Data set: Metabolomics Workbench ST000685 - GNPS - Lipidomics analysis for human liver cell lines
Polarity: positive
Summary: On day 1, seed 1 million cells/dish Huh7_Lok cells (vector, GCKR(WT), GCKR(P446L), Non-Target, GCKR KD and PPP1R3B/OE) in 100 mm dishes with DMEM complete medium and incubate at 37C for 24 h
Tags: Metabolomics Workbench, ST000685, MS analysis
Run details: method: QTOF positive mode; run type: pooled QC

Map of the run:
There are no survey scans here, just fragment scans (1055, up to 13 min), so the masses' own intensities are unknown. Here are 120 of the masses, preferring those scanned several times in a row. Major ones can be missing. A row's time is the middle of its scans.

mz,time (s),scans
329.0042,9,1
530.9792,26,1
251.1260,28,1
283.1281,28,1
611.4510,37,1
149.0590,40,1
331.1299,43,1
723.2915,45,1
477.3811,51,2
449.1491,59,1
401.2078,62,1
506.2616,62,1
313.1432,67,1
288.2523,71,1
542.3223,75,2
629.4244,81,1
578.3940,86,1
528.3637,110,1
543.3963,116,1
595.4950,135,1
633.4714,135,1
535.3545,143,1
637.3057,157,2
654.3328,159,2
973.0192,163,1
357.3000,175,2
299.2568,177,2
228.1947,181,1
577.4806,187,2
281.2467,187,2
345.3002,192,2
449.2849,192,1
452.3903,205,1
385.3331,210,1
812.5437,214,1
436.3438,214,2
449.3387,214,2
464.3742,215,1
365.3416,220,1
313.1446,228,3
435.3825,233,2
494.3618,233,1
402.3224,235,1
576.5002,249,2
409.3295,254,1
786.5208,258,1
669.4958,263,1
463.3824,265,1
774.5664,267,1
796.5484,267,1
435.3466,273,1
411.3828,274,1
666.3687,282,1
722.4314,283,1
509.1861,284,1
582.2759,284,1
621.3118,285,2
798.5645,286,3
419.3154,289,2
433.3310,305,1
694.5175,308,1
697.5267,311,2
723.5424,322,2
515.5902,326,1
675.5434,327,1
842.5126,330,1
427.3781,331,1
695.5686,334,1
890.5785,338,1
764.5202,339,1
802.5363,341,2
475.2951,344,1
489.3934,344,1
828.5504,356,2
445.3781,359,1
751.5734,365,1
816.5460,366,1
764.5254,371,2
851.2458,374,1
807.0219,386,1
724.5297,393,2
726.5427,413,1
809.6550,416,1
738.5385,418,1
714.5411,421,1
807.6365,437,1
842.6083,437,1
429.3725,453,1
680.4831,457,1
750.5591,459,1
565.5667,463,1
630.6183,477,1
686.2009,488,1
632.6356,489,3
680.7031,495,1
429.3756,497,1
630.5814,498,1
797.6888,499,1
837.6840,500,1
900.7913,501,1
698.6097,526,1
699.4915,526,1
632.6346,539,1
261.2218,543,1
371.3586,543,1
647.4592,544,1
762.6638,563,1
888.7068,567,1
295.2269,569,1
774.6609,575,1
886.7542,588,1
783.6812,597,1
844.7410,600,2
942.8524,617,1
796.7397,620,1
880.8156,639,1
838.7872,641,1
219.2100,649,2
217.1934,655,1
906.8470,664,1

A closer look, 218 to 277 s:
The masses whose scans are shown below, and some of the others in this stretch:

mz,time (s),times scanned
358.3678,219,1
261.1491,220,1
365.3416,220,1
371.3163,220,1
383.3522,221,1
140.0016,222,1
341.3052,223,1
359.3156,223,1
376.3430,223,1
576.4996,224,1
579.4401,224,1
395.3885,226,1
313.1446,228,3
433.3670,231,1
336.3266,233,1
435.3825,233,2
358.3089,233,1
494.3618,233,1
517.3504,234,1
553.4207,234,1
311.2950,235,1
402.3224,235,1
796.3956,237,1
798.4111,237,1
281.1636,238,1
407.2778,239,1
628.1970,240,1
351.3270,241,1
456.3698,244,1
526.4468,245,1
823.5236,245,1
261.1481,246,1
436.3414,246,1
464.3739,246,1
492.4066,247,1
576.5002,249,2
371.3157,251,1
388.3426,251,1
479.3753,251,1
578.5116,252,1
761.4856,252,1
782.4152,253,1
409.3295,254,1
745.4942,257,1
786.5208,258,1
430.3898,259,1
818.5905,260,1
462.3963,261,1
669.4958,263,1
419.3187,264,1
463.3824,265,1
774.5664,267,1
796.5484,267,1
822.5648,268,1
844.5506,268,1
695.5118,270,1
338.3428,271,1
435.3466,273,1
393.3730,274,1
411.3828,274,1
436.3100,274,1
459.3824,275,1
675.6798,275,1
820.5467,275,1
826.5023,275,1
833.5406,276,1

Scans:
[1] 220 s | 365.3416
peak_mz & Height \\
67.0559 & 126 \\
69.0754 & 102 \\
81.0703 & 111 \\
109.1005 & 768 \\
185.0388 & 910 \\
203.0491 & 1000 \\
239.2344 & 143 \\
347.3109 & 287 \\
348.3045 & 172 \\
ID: Best ion formula, uncertain: C24H45O2+. Another ion of the same compound would help confirm this.

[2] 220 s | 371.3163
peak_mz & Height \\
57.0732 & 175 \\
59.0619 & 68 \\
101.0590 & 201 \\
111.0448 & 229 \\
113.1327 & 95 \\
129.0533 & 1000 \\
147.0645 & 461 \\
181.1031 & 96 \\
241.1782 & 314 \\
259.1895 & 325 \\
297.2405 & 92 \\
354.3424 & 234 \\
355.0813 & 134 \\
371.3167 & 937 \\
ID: Likely formula C22H42O4 ([M+H]+, ion C22H43O4+).
Peak formulas, by exact mass: m/z 101.0590 C5H9O2+ | m/z 111.0448 C6H7O2+ | m/z 113.1327 C8H17+ | m/z 129.0533 C6H9O3+ | m/z 147.0645 C6H11O4+ | m/z 241.1782 C14H25O3+ | m/z 259.1895 C14H27O4+ | m/z 297.2405 C18H33O3+ (C4H10O lost) | m/z 371.3167 precursor

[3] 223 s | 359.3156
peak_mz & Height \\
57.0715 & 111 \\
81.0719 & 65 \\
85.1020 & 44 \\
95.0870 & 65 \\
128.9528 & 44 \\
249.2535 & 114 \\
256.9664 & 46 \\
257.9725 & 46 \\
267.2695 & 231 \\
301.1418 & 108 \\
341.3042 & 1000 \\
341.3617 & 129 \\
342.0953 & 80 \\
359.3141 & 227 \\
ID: Likely the lipid MG 18:0 (C21H42O4, [M+H]+). A better scan would help confirm this.
Peak formulas, by exact mass: m/z 85.1020 C6H13+ | m/z 267.2695 C18H35O+ (C3H8O3 lost) | m/z 341.3042 C21H41O3+ (H2O lost) | m/z 359.3141 precursor

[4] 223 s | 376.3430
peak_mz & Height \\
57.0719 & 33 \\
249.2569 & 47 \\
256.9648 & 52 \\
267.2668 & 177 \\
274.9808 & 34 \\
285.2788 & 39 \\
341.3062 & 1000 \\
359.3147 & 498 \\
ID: Comes out with scan 3, and together they fit one molecule, C21H42O4, as [M+H]+ there and [M+NH4]+ here. That would make the ion C21H46NO4+.
Peak formulas, by exact mass: m/z 249.2569 C18H33+ | m/z 267.2668 C18H35O+ | m/z 341.3062 C21H41O3+ (H2O + NH3 lost) | m/z 359.3147 C21H43O4+ (NH3 lost)

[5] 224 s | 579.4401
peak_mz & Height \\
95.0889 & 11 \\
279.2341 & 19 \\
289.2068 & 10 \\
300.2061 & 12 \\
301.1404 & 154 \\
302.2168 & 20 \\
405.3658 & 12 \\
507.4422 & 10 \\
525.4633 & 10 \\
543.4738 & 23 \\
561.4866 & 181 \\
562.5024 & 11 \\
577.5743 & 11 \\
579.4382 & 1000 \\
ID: Composition C36H60NaO4+; not identified further. Another ion of the same compound would help confirm this.

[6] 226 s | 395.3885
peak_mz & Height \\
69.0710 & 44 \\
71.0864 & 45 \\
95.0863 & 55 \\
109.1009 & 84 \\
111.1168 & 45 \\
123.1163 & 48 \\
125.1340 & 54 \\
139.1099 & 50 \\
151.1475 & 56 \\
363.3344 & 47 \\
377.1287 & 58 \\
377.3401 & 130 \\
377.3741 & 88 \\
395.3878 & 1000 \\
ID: Best ion formula, uncertain: C26H51O2+.

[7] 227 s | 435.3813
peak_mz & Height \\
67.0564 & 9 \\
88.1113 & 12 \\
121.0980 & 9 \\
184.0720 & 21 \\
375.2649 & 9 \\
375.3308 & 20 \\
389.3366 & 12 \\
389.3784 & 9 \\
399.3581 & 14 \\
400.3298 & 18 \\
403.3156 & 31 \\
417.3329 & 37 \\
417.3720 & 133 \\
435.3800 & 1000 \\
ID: Best ion formula, uncertain: C28H51O3+. A better scan would help confirm this.

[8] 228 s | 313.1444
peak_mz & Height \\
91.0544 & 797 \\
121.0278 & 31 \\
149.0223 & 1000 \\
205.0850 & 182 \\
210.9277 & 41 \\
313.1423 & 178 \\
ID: [M+H]+ of C19H20O4: Benzyl butyl phthalate, CCCCOC(=O)c1ccccc1C(=O)OCc1ccccc1, or an isomer much like it. Likely class: Benzene and substituted derivatives.
Candidates for C19H20O4 [M+H]+, with the chance of each: 42% Benzyl butyl phthalate, CCCCOC(=O)c1ccccc1C(=O)OCc1ccccc1 | 58% other
Peak formulas, by exact mass: m/z 91.0544 C7H7+ | m/z 149.0223 C8H5O3+ | m/z 205.0850 C12H13O3+ | m/z 313.1423 precursor

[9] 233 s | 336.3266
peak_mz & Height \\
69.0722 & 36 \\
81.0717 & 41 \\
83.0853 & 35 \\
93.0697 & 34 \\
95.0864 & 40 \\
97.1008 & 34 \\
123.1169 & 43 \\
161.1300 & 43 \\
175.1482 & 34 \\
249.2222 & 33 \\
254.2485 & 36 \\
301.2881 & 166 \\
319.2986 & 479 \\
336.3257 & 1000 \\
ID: Composition C22H42NO+; not identified further.
Peak formulas, by exact mass: m/z 83.0853 C6H11+ | m/z 93.0697 C7H9+ | m/z 95.0864 C7H11+ | m/z 97.1008 C7H13+ | m/z 123.1169 C9H15+ | m/z 175.1482 C13H19+ | m/z 249.2222 C17H29O+ (C5H13N lost) | m/z 254.2485 C16H32NO+ (C6H10 lost) | m/z 301.2881 C22H37+ (H2O + NH3 lost) | m/z 319.2986 C22H39O+ (NH3 lost) | m/z 336.3257 precursor

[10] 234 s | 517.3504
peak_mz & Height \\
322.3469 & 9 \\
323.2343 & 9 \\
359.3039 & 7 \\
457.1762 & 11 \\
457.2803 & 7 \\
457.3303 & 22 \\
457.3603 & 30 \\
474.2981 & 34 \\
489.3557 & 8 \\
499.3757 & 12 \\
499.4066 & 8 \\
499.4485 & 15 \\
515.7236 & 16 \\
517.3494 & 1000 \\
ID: Best ion formula, uncertain: C29H50NaO6+. Another ion of the same compound would help confirm this.

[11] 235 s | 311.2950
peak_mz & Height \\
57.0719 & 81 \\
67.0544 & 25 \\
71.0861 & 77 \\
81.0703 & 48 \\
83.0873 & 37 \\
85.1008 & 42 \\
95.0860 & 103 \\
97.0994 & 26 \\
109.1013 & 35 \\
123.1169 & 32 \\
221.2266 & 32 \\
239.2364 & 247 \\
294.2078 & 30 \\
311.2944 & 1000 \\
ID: Composition C20H39O2+; not identified further.
Peak formulas, by exact mass: m/z 67.0544 C5H7+ | m/z 71.0861 C5H11+ | m/z 81.0703 C6H9+ | m/z 85.1008 C6H13+ | m/z 95.0860 C7H11+ | m/z 109.1013 C8H13+ | m/z 123.1169 C9H15+ | m/z 221.2266 C16H29+ (C4H10O2 lost) | m/z 239.2364 C16H31O+ (C4H8O lost) | m/z 311.2944 precursor

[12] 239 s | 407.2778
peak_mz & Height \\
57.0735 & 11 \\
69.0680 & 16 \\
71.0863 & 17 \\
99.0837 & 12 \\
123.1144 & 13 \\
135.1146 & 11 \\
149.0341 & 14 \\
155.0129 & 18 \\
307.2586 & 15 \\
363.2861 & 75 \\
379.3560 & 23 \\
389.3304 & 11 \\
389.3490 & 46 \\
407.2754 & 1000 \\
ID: Precursor loses CO2 to 363.2861. Small ions: 71.0863 C5H11+. No formula scored well. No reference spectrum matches.

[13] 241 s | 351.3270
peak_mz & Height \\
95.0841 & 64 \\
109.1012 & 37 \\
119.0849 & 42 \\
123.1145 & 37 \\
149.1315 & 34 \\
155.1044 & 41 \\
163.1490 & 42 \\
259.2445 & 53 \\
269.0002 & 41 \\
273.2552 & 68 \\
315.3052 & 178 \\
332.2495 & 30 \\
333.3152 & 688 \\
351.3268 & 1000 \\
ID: Precursor loses H2O to 333.3152, 2 H2O to 315.3052. Candidate ion formulas, none certain: C23H43O2+, score 0.94. If right, neutral C23H42O2, [M+H]+. Under C23H43O2+: peaks explained: 333.3152 C23H41O+, 315.3052 C23H39+, 273.2552 C20H33+, 163.1490 C12H19+, 149.1315 C11H17+, 119.0849 C9H11+, 109.1012 C8H13+. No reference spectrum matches.

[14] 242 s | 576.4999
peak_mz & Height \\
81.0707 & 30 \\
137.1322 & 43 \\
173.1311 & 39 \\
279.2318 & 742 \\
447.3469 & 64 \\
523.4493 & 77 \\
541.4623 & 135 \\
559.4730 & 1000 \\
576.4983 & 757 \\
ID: Likely formula C36H62O4 ([M+NH4]+, ion C36H66NO4+).
Peak formulas, by exact mass: m/z 137.1322 C10H17+ | m/z 279.2318 C18H31O2+ | m/z 447.3469 C28H47O4+ | m/z 523.4493 C36H59O2+ (2 H2O + NH3 lost) | m/z 541.4623 C36H61O3+ (H2O + NH3 lost) | m/z 559.4730 C36H63O4+ (NH3 lost) | m/z 576.4983 precursor

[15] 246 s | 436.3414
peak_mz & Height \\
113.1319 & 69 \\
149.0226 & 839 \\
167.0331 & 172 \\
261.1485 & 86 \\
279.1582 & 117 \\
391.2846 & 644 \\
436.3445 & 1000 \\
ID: Likely formula C26H42O4 ([M+NH4]+, ion C26H46NO4+). Likely class: Benzene and substituted derivatives.
Peak formulas, by exact mass: m/z 113.1319 C8H17+ | m/z 149.0226 C8H5O3+ | m/z 167.0331 C8H7O4+ | m/z 279.1582 C16H23O4+ | m/z 391.2846 C24H39O4+ (C2H7N lost) | m/z 436.3445 precursor

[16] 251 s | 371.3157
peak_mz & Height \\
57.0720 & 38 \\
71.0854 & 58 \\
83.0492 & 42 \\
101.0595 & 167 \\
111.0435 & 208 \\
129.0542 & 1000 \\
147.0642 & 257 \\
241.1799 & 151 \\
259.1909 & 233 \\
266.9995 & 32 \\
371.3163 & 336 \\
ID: Composition C22H43O4+; not identified further. Likely class: Fatty Acyls.
Peak formulas, by exact mass: m/z 71.0854 C5H11+ | m/z 83.0492 C5H7O+ | m/z 101.0595 C5H9O2+ | m/z 111.0435 C6H7O2+ | m/z 129.0542 C6H9O3+ | m/z 147.0642 C6H11O4+ | m/z 241.1799 C14H25O3+ | m/z 259.1909 C14H27O4+ | m/z 371.3163 precursor

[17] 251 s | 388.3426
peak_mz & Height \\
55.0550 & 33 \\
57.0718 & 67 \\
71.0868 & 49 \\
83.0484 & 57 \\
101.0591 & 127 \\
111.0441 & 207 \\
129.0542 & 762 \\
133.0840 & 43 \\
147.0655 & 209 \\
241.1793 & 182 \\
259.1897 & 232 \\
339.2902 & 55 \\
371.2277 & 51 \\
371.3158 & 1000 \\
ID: [M+NH4]+ of C22H42O4, probably Di(2-ethylhexyl) adipate, CCCCC(CC)COC(=O)CCCCC(=O)OCC(CC)CCCC. Likely class: Fatty Acyls.
Candidates for C22H42O4 [M+NH4]+, with the chance of each: 84% Di(2-ethylhexyl) adipate, CCCCC(CC)COC(=O)CCCCC(=O)OCC(CC)CCCC | 7% Dioctyl adipate, CCCCCCCCOC(=O)CCCCC(=O)OCCCCCCCC | 9% other
Peak formulas, by exact mass: m/z 83.0484 C5H7O+ | m/z 101.0591 C5H9O2+ | m/z 111.0441 C6H7O2+ | m/z 129.0542 C6H9O3+ | m/z 147.0655 C6H11O4+ | m/z 259.1897 C14H27O4+ (*OC(=O)CCCCC(=O)OCC(CC)CCCC) | m/z 339.2902 C21H39O3+ | m/z 371.3158 C22H43O4+ (NH3 lost)

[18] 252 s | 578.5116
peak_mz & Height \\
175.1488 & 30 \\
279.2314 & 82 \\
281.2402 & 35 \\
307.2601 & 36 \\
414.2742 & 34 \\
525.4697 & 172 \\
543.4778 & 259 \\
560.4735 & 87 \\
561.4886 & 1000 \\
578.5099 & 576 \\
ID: Likely formula C36H64O4 ([M+NH4]+, ion C36H68NO4+). Likely class: Fatty Acyls.
Peak formulas, by exact mass: m/z 279.2314 C18H31O2+ | m/z 525.4697 C36H61O2+ (2 H2O + NH3 lost) | m/z 543.4778 C36H63O3+ (H2O + NH3 lost) | m/z 561.4886 C36H65O4+ (NH3 lost) | m/z 578.5099 precursor

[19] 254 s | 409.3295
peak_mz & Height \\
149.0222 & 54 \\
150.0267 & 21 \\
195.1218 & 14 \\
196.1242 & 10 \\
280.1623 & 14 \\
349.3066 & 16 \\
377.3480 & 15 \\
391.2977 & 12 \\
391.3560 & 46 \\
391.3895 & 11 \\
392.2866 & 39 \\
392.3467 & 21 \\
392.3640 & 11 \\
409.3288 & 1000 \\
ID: Precursor loses C2H4O2 to 349.3066. No formula scored well. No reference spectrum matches.

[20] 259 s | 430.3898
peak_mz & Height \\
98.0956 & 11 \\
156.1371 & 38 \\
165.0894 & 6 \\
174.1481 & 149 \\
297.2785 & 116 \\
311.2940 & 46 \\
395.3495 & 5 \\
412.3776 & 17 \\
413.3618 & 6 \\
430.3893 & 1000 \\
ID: Likely formula C25H51NO4 ([M+H]+, ion C25H52NO4+). Likely class: Fatty Acyls.
Candidates for C25H51NO4 [M+H]+, with the chance of each: 17% CCCCCCCCCCCCCCCC(=O)OC(C)CN(CC(C)O)CC(C)O (in silico) | 83% other
Peak formulas, by exact mass: m/z 98.0956 C6H12N+ | m/z 156.1371 C9H18NO+ | m/z 174.1481 C9H20NO2+ | m/z 297.2785 C19H37O2+ | m/z 311.2940 C20H39O2+ | m/z 412.3776 C25H50NO3+ (H2O lost) | m/z 430.3893 precursor

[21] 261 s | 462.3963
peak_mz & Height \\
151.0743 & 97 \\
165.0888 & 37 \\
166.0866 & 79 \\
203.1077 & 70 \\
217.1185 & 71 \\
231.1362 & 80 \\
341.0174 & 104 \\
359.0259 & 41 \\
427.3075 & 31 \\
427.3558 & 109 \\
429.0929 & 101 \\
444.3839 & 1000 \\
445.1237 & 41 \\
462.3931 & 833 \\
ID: Best ion formula, uncertain: C29H52NO3+.
Peak formulas, by exact mass: m/z 151.0743 C9H11O2+ | m/z 166.0866 C9H12NO2+ | m/z 203.1077 C13H15O2+ | m/z 231.1362 C15H19O2+ | m/z 427.3558 C29H47O2+ (H2O + NH3 lost) | m/z 444.3839 C29H50NO2+ (H2O lost) | m/z 462.3931 precursor

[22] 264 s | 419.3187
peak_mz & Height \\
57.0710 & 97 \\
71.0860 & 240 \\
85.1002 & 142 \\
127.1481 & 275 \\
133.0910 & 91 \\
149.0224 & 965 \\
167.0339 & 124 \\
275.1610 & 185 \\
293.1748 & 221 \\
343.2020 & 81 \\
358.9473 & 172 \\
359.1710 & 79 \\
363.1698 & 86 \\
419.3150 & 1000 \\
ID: [M+H]+ of C26H42O4; probably Diisononyl phthalate, CC(C)CCCCCCOC(=O)c1ccccc1C(=O)OCCCCCCC(C)C or a near isomer.
Peak formulas, by exact mass: m/z 57.0710 C4H9+ | m/z 71.0860 C5H11+ | m/z 85.1002 C6H13+ | m/z 127.1481 C9H19+ | m/z 149.0224 C8H5O3+ | m/z 167.0339 C8H7O4+ | m/z 293.1748 C17H25O4+ | m/z 419.3150 precursor

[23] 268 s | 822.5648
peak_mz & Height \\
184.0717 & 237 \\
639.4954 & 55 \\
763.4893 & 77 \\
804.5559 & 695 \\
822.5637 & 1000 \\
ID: Likely the lipid PC 38:6;O (C46H80NO9P, [M+H]+).
Peak formulas, by exact mass: m/z 184.0717 C5H15NO4P+ | m/z 763.4893 C43H72O9P+ (C3H9N lost) | m/z 804.5559 C46H79NO8P+ (H2O lost) | m/z 822.5637 precursor

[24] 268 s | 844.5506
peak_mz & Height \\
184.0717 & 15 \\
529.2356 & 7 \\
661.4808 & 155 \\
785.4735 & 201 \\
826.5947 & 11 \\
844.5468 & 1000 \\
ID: Comes out with scan 23, and together they fit one molecule, C46H80NO9P, as [M+H]+ there and [M+Na]+ here. Likely the lipid PC 38:6;O (C46H80NO9P, [M+Na]+).
Peak formulas, by exact mass: m/z 785.4735 C43H71NaO9P+ (C3H9N lost) | m/z 844.5468 precursor

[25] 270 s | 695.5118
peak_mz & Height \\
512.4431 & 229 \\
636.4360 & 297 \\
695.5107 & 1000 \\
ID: Likely formula C37H73N2O6P ([M+Na]+, ion C37H73N2NaO6P+). Likely class: Sphingolipids.
Peak formulas, by exact mass: m/z 636.4360 C34H64NNaO6P+ (C3H9N lost) | m/z 695.5107 precursor

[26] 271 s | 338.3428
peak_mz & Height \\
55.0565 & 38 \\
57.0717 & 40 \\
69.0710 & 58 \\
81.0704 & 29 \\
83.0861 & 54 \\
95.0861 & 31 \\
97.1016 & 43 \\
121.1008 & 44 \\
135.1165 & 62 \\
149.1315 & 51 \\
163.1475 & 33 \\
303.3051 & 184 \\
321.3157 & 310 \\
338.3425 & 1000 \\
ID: C22H43NO, seen as [M+H]+: FA 22:1 amide. Belongs to fatty acid amide.
Peak formulas, by exact mass: m/z 69.0710 C5H9+ | m/z 81.0704 C6H9+ | m/z 83.0861 C6H11+ | m/z 95.0861 C7H11+ | m/z 97.1016 C7H13+ | m/z 121.1008 C9H13+ | m/z 135.1165 C10H15+ | m/z 149.1315 C11H17+ | m/z 163.1475 C12H19+ | m/z 303.3051 C22H39+ (H2O + NH3 lost) | m/z 321.3157 C22H41O+ (NH3 lost) | m/z 338.3425 precursor

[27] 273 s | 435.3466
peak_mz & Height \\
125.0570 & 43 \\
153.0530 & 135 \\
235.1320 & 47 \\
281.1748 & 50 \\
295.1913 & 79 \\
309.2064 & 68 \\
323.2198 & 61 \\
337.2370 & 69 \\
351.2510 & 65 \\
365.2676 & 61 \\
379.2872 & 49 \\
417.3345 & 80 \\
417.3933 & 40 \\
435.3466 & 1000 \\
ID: Best ion formula, uncertain: C27H47O4+.
Peak formulas, by exact mass: m/z 235.1320 C14H19O3+ | m/z 281.1748 C16H25O4+ | m/z 295.1913 C17H27O4+ | m/z 309.2064 C18H29O4+ | m/z 323.2198 C19H31O4+ | m/z 337.2370 C20H33O4+ (C7H14 lost) | m/z 351.2510 C21H35O4+ (C6H12 lost) | m/z 365.2676 C22H37O4+ (C5H10 lost) | m/z 417.3345 C27H45O3+ (H2O lost) | m/z 435.3466 precursor

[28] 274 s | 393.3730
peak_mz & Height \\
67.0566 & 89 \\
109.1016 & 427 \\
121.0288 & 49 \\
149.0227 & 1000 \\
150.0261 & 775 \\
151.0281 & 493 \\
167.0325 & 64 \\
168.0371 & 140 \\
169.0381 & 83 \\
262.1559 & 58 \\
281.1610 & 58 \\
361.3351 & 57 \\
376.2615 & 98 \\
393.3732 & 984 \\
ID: Composition C26H49O2+; not identified further. Another ion of the same compound would help confirm this.

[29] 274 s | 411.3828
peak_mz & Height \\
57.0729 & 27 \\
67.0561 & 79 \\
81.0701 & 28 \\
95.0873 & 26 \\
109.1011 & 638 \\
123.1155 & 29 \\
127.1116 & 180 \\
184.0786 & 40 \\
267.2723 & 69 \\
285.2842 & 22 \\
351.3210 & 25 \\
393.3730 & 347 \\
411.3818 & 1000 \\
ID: Composition C26H51O3+; not identified further. Likely class: Fatty Acyls.
Peak formulas, by exact mass: m/z 81.0701 C6H9+ | m/z 109.1011 C8H13+ | m/z 123.1155 C9H15+ | m/z 127.1116 C8H15O+ | m/z 393.3730 C26H49O2+ (H2O lost) | m/z 411.3818 precursor

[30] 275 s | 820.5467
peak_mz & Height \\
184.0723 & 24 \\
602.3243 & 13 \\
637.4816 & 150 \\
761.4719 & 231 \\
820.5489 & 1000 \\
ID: Likely formula C44H80NO9P ([M+Na]+, ion C44H80NNaO9P+). Likely class: Glycerophospholipids.
Peak formulas, by exact mass: m/z 761.4719 C41H71NaO9P+ (C3H9N lost) | m/z 820.5489 precursor

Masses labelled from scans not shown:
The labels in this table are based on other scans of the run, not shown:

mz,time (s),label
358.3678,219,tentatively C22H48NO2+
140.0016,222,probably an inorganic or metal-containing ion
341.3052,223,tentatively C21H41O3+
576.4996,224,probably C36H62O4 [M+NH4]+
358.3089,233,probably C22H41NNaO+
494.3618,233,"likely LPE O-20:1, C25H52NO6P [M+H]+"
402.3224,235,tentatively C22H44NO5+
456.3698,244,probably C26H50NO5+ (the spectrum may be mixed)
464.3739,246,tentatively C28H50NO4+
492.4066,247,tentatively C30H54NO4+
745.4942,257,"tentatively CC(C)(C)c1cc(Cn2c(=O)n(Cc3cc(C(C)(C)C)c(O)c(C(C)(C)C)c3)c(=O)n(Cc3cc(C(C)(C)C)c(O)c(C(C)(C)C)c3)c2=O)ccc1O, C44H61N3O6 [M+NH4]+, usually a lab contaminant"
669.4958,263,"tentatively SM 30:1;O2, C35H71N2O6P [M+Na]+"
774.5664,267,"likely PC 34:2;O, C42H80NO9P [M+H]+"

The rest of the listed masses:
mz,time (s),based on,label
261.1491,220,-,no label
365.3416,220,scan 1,tentatively C24H45O2+
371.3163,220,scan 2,probably C22H42O4 [M+H]+
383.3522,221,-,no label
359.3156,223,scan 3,"likely MG 18:0, C21H42O4 [M+H]+"
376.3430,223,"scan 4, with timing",probably [M+NH4]+ of the molecule that gives 359.3156 (likely MG 18:0)
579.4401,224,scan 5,probably C36H60NaO4+
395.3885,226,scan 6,tentatively C26H51O2+
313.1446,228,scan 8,"Benzyl butyl phthalate or an isomer, C19H20O4 [M+H]+, usually a lab contaminant"
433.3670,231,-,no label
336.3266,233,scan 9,C22H42NO+
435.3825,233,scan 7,tentatively C28H51O3+
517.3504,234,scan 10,tentatively C29H50NaO6+
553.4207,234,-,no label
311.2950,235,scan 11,C20H39O2+
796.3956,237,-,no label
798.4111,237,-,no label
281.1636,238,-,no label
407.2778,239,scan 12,no label
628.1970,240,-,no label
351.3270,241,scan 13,no label
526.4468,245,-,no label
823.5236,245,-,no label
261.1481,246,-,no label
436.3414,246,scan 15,probably C26H42O4 [M+NH4]+
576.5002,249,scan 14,probably C36H62O4 [M+NH4]+
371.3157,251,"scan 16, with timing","probably [M+H]+ of the molecule that gives 388.3426 (likely Di(2-ethylhexyl) adipate), usually a lab contaminant"
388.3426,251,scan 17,"likely Di(2-ethylhexyl) adipate, C22H42O4 [M+NH4]+, usually a lab contaminant"
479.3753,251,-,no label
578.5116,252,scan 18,probably C36H64O4 [M+NH4]+
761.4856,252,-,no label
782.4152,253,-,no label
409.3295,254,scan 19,no label
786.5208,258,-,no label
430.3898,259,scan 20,probably C25H51NO4 [M+H]+
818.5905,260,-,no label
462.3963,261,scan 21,tentatively C29H52NO3+
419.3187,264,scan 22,"likely Diisononyl phthalate or an isomer, C26H42O4 [M+H]+, usually a lab contaminant"
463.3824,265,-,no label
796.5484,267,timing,probably [M+Na]+ of the molecule that gives 774.5664 (likely PC 34:2;O)
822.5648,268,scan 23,"likely PC 38:6;O, C46H80NO9P [M+H]+"
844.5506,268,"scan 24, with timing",probably [M+Na]+ of the molecule that gives 822.5648 (likely PC 38:6;O)
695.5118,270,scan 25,probably C37H73N2O6P [M+Na]+
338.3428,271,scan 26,"putatively FA 22:1 amide, C22H43NO [M+H]+, usually a lab contaminant"
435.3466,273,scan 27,tentatively C27H47O4+
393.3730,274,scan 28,probably C26H49O2+
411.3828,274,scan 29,C26H51O3+
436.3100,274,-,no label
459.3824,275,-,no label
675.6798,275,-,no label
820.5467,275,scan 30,probably C44H80NO9P [M+Na]+
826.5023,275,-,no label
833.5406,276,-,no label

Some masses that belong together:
- At 223 s, 2 masses probably come from one molecule, likely MG 18:0 (C21H42O4): 359.3156 [M+H]+ and 376.3430 [M+NH4]+.
- At 251 s, 2 masses probably come from one molecule, likely Di(2-ethylhexyl) adipate (C22H42O4), usually a lab contaminant: 388.3426 [M+NH4]+ and 371.3157 [M+H]+.
- At 267 s, 2 masses probably come from one molecule, likely PC 34:2;O (C42H80NO9P): 774.5664 [M+H]+ and 796.5484 [M+Na]+.
- At 268 s, 2 masses probably come from one molecule, likely PC 38:6;O (C46H80NO9P): 822.5648 [M+H]+ and 844.5506 [M+Na]+.